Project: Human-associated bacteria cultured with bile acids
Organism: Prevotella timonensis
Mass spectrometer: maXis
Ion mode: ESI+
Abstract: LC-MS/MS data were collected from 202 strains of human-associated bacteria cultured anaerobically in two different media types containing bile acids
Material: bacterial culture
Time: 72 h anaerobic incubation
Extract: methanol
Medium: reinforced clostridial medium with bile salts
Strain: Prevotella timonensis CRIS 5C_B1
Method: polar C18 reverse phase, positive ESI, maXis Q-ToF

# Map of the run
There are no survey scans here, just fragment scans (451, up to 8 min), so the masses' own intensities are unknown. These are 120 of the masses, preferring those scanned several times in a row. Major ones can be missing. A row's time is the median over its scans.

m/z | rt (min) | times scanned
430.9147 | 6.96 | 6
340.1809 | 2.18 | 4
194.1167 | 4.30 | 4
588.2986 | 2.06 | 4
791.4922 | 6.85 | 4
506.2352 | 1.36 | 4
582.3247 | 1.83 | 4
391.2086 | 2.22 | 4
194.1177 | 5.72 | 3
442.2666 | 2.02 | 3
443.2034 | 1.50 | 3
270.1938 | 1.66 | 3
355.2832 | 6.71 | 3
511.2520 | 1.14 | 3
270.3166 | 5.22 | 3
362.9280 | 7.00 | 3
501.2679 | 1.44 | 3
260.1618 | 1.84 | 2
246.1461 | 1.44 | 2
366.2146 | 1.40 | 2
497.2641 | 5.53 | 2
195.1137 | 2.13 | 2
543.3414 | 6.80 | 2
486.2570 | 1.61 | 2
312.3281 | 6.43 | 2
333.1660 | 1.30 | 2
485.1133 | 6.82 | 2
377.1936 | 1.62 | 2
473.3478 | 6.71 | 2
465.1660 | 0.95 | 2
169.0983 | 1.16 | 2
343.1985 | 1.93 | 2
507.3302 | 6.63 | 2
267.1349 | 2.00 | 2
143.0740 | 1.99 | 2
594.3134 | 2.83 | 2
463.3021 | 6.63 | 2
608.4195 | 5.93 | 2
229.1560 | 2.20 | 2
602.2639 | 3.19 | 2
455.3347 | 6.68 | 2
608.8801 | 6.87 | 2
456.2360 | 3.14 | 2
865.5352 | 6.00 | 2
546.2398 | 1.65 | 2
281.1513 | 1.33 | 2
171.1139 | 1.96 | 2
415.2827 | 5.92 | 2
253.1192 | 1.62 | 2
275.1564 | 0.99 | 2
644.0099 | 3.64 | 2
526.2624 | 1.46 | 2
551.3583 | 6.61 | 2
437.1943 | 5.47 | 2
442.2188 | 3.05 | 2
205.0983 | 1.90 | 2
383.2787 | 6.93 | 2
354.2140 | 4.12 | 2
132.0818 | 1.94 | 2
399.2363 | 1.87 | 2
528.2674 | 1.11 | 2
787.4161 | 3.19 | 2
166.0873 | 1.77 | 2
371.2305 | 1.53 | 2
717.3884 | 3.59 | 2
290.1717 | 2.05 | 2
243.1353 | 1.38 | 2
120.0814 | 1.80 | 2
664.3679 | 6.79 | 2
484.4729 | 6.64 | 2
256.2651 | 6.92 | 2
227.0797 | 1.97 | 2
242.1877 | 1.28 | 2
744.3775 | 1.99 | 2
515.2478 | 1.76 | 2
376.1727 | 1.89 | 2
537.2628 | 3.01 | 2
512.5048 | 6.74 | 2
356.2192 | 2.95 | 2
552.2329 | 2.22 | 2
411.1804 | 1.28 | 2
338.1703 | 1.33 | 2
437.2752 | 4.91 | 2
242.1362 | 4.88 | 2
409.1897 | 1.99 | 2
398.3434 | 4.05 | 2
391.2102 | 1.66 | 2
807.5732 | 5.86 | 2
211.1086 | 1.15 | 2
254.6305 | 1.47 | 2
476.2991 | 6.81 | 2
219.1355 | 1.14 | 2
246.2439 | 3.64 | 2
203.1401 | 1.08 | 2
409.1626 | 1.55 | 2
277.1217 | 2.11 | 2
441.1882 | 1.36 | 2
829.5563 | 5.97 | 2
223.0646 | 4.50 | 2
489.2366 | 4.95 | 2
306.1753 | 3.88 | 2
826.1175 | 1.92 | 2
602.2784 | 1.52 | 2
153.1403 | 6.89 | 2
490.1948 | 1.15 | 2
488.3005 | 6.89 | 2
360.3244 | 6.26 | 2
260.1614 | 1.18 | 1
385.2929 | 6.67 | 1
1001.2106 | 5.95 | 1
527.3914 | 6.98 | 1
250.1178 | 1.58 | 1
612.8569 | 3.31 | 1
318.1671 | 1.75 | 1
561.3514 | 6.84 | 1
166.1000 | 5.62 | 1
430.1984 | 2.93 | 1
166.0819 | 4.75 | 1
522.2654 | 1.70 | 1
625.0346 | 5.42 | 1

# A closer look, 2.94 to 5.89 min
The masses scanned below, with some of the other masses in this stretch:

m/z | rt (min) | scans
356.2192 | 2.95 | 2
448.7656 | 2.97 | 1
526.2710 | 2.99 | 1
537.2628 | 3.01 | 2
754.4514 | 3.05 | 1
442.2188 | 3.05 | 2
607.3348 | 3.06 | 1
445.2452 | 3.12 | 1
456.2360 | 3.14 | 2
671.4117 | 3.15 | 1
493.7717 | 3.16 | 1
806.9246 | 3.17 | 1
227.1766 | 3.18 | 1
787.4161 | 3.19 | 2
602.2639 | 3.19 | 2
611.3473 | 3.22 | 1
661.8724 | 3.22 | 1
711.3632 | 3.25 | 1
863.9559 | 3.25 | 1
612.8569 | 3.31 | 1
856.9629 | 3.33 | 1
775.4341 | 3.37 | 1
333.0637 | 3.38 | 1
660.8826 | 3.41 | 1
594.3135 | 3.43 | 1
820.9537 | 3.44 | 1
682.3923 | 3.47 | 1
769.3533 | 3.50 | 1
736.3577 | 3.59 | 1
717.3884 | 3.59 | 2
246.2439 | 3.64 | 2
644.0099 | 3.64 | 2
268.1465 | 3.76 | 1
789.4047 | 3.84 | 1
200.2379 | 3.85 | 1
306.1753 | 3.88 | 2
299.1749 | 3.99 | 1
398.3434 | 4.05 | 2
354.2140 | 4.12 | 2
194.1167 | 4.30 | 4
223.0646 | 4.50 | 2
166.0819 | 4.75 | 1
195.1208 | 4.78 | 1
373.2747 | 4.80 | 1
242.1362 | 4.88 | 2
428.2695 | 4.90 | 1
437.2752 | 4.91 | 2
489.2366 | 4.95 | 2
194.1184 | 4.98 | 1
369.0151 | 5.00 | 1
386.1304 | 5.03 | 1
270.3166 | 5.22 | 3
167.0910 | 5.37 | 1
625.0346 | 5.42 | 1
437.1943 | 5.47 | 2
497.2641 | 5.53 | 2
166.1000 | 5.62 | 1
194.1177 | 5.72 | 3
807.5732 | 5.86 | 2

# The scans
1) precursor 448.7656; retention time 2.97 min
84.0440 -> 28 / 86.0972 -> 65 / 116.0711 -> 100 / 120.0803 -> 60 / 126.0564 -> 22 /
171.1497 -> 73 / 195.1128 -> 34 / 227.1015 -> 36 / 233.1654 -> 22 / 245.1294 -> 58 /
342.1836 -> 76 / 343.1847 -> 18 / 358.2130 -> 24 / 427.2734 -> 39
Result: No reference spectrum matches. No formula scored well. By mass alone: 171.1497 C9H19N2O+, 120.0803 C8H10N+, 116.0711 C5H10NO2+, 86.0972 C5H12N+, 84.0440 C4H6NO+.

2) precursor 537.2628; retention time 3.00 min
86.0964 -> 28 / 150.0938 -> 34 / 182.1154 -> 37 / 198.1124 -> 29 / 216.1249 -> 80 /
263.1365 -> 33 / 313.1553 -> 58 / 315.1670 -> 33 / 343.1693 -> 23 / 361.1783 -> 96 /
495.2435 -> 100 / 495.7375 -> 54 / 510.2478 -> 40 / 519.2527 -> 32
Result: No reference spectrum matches. No formula scored well. Neutral losses: H2O to 519.2527. By mass alone: 86.0964 C5H12N+.

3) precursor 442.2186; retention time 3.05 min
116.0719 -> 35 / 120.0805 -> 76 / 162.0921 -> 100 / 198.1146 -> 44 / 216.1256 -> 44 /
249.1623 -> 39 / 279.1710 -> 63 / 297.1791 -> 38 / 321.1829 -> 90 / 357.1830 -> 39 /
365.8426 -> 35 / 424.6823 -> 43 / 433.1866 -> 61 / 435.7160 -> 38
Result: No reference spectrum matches. No formula scored well. By mass alone: 120.0805 C8H10N+.

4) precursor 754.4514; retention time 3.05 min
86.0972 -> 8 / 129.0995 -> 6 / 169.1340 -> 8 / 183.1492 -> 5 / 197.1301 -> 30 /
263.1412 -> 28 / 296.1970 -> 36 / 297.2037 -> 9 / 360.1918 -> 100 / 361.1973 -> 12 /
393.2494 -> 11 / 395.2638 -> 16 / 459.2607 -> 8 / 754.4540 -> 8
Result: Ion C39H60N7O8+, likely [M+H]+ of C39H59N7O8; structure open. Likely class: Polypeptides.
Candidates for C39H59N7O8 [M+H]+, with the chance of each: 12% CC(C)C(N)C(=O)N1CCCC1C(=O)NC(C(=O)NC(C(=O)N1CCCC1C(=O)N1CCCC1C(=O)NC(Cc1ccccc1)C(=O)O)C(C)C)C(C)C (in silico); 88% other
Fragment ions: 86.0972 = C5H12N+; 169.1340 = C9H17N2O+; 183.1492 = C10H19N2O+; 263.1412 = C17H17N3+•; 296.1970 = C15H26N3O3+; 459.2607 = C24H35N4O5+; 754.4540 = C39H60N7O8+ precursor

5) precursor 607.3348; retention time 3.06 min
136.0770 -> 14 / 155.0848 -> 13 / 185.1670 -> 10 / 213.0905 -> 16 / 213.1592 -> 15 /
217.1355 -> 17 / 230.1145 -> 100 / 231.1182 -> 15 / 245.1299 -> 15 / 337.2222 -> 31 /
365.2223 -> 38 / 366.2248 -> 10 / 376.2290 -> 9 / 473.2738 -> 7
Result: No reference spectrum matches. No formula scored well. By mass alone: 155.0848 C12H11+.

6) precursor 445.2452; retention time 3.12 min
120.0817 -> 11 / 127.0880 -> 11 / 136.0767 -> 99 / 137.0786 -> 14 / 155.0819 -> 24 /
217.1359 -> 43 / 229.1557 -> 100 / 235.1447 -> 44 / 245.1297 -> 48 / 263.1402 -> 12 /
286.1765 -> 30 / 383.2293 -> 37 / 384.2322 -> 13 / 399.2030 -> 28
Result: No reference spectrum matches. No formula scored well. Neutral losses: C2H6O to 399.2030. By mass alone: 120.0817 C8H10N+.

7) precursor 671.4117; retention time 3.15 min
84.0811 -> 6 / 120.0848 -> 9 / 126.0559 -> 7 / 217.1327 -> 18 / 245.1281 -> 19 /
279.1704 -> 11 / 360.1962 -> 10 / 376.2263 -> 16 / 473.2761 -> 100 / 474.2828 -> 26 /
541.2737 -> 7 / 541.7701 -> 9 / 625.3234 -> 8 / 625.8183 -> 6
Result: Tentatively CC(C)CC(NC(=O)C(Cc1ccccc1)NC(=O)C1CCCN1C(=O)C1CCCN1C(=O)C(NC(=O)C(N)C(C)C)C(C)C)C(=O)O or a related isomer (C35H54N6O7, [M+H]+). Likely class: Polypeptides.
Fragment ions: 84.0811 = C5H10N+; 126.0559 = C6H8NO2+; 217.1327 = C13H17N2O+; 245.1281 = C14H17N2O2+; 279.1704 = C15H23N2O3+; 360.1962 = C24H26NO2+; 376.2263 = C25H30NO2+; 473.2761 = C25H37N4O5+; 474.2828 = C27H40NO6+; 541.2737 = C27H37N6O6+

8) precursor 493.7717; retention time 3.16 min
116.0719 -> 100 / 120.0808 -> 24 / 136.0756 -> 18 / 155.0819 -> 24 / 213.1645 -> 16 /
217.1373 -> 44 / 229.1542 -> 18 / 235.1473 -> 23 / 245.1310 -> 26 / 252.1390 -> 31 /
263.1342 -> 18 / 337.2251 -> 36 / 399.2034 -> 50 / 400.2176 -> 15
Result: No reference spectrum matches. No formula scored well. By mass alone: 120.0808 C8H10N+.

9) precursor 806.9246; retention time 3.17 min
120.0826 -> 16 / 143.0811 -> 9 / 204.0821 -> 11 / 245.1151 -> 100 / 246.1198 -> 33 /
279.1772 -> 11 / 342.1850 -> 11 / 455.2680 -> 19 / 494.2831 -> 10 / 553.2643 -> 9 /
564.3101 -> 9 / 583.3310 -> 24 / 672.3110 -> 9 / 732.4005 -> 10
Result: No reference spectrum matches. No formula scored well. By mass alone: 143.0811 C6H11N2O2+.

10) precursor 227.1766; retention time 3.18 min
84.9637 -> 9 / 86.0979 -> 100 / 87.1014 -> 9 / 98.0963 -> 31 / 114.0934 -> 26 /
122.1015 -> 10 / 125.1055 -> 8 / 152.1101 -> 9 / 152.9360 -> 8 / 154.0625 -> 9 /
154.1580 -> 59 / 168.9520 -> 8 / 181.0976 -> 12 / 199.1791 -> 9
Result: Tentative composition C12H23N2O2+.

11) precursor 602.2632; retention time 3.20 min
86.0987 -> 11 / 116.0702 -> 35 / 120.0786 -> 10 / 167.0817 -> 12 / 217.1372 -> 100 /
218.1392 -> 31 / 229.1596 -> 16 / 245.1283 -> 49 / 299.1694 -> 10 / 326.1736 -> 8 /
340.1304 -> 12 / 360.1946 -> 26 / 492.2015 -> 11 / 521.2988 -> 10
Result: Ion C29H40N5O7S+, likely [M+H]+ of C29H39N5O7S; structure open. This scan alone may not settle the call.
Candidates for C29H39N5O7S [M+H]+, with the chance of each: 18% CSCCC(NC(=O)C1CCC(=O)N1)C(=O)N1CCCC1C(=O)NC(Cc1ccccc1)C(=O)N1CCCC1C(=O)O (in silico); 82% other
Fragment ions: 116.0702 = C5H10NO2+; 167.0817 = C8H11N2O2+; 217.1372 = C10H21N2OS+; 229.1596 = C16H21O+; 245.1283 = C14H17N2O2+

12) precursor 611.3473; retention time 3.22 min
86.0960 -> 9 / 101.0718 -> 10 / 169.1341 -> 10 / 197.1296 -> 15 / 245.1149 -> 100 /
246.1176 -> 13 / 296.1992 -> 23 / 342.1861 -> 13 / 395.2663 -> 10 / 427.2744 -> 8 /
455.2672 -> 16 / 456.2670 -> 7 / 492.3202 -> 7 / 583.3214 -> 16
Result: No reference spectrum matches. No formula scored well. By mass alone: 169.1341 C9H17N2O+, 101.0718 C4H9N2O+, 86.0960 C5H12N+.

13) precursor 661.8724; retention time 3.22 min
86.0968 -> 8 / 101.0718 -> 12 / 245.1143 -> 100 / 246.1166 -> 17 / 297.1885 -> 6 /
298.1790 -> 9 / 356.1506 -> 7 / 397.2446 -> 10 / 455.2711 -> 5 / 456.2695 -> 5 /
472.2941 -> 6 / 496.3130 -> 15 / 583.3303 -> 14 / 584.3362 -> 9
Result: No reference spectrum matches. No formula scored well. By mass alone: 101.0718 C4H9N2O+, 86.0968 C5H12N+.

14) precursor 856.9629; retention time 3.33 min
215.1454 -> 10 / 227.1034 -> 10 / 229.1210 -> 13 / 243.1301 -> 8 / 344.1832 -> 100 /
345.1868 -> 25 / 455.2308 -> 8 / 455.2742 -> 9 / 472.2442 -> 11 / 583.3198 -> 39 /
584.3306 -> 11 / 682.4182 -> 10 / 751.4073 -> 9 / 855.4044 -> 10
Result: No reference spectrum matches. No formula scored well.

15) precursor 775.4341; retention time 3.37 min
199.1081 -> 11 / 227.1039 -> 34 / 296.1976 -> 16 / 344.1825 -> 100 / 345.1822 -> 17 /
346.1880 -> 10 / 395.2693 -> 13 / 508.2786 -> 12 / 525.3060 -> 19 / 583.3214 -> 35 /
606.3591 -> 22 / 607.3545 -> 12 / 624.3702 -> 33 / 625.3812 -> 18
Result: Tentative composition C40H60N6NaO8+. This ion alone may not settle the call.

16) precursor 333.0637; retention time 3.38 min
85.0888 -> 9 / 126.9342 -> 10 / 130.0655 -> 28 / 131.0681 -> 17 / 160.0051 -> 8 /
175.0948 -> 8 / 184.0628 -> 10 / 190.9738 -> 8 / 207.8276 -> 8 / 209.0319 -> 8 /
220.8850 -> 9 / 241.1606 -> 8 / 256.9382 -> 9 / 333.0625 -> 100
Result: Tentative composition C12H14N4NaO4S+. This ion alone may not settle the call.

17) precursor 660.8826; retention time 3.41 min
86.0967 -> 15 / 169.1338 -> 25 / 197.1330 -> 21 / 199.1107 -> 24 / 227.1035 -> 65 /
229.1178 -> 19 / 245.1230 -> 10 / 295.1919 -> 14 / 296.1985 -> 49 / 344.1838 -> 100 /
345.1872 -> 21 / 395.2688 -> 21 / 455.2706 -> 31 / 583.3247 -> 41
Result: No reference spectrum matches. No formula scored well. By mass alone: 169.1338 C9H17N2O+, 86.0967 C5H12N+.

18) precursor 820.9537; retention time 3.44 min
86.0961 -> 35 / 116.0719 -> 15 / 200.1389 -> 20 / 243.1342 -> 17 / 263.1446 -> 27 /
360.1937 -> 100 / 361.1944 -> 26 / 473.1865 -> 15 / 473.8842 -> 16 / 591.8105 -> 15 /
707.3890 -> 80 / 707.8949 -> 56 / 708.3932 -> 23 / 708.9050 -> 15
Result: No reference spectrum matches. No formula scored well. By mass alone: 86.0961 C5H12N+.

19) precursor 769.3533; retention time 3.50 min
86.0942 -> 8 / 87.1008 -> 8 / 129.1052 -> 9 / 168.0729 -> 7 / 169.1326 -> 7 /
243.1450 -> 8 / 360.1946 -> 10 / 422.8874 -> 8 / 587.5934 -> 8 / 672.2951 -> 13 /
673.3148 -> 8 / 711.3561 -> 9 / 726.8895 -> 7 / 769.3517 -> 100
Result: Ion C39H50N6NaO9+, likely [M+Na]+ of C39H50N6O9; structure open. This ion alone may not settle the call.
Fragment ions: 243.1450 = C10H19N4O3+; 672.2951 = C37H42N3O9+ loss of C2H8N3Na; 711.3561 = C38H50N5NaO7+•; 769.3517 = C39H50N6NaO9+ precursor

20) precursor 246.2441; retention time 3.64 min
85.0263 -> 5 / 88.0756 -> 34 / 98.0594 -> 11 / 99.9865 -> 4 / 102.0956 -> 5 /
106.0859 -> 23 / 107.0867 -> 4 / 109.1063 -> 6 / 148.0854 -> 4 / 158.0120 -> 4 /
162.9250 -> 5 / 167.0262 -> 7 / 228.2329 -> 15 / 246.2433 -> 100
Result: Tentative composition C14H32NO2+.

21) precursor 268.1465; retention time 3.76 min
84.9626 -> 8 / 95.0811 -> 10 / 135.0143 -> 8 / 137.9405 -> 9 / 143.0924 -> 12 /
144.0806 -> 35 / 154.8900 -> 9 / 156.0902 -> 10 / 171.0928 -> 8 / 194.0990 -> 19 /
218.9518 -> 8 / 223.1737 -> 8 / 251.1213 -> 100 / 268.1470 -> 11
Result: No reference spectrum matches. Candidate ion formulas, none certain: C13H22N3OS+, score 0.28.

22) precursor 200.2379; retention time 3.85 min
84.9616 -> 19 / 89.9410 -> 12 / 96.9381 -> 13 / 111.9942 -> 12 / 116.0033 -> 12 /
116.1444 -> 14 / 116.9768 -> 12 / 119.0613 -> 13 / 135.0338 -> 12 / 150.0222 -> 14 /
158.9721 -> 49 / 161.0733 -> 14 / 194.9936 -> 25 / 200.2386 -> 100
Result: Composition C13H30N+; not identified further. This scan alone may not settle the call. Much of the strong signal is not assigned to this ion.

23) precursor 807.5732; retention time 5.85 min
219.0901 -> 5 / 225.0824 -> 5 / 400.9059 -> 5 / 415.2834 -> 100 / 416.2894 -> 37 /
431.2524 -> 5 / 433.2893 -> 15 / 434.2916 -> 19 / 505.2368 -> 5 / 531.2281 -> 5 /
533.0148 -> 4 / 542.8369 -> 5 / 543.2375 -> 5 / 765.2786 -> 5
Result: Composition C48H80NaO8+; not identified further.
Fragment ions: 433.2893 = C33H37+

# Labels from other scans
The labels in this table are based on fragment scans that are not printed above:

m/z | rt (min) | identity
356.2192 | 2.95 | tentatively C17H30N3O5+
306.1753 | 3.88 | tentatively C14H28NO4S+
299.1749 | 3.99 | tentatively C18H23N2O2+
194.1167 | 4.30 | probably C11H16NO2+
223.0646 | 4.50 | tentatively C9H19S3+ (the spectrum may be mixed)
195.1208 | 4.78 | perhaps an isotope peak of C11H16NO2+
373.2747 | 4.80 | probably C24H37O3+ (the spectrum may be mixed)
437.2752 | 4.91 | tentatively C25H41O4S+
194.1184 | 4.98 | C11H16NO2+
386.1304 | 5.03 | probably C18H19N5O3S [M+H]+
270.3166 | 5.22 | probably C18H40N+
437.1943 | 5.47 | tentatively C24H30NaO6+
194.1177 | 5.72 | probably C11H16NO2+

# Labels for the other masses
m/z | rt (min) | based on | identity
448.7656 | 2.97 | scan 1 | not assigned
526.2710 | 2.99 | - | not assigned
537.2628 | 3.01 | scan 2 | not assigned
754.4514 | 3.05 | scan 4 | probably C39H59N7O8 [M+H]+
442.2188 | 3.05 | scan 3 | not assigned
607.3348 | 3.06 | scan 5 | not assigned
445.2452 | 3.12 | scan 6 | not assigned
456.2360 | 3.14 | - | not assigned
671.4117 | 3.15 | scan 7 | tentatively CC(C)CC(NC(=O)C(Cc1ccccc1)NC(=O)C1CCCN1C(=O)C1CCCN1C(=O)C(NC(=O)C(N)C(C)C)C(C)C)C(=O)O or an isomer, C35H54N6O7 [M+H]+
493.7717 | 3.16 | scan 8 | not assigned
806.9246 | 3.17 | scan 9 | not assigned
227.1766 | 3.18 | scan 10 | tentatively C12H23N2O2+
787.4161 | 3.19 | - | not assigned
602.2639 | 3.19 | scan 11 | probably C29H39N5O7S [M+H]+
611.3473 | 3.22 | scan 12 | not assigned
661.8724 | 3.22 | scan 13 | not assigned
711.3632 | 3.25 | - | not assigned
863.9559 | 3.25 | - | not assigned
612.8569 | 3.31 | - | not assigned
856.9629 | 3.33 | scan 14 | not assigned
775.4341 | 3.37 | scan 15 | tentatively C40H60N6NaO8+
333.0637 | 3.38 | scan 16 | tentatively C12H14N4NaO4S+
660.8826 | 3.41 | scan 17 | not assigned
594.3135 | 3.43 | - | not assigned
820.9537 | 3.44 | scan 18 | not assigned
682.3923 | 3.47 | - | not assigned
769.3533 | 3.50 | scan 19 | probably C39H50N6O9 [M+Na]+
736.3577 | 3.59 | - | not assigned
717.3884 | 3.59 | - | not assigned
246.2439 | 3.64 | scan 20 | tentatively C14H32NO2+
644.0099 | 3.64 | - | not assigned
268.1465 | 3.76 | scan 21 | not assigned
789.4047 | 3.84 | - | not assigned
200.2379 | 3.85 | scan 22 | probably C13H30N+ (the spectrum may be mixed)
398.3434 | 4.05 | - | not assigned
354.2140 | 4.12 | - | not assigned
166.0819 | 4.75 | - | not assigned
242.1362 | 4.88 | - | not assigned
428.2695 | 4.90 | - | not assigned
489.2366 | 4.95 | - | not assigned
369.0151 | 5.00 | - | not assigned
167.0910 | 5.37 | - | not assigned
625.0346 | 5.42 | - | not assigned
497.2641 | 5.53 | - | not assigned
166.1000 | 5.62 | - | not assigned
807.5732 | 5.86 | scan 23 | C48H80NaO8+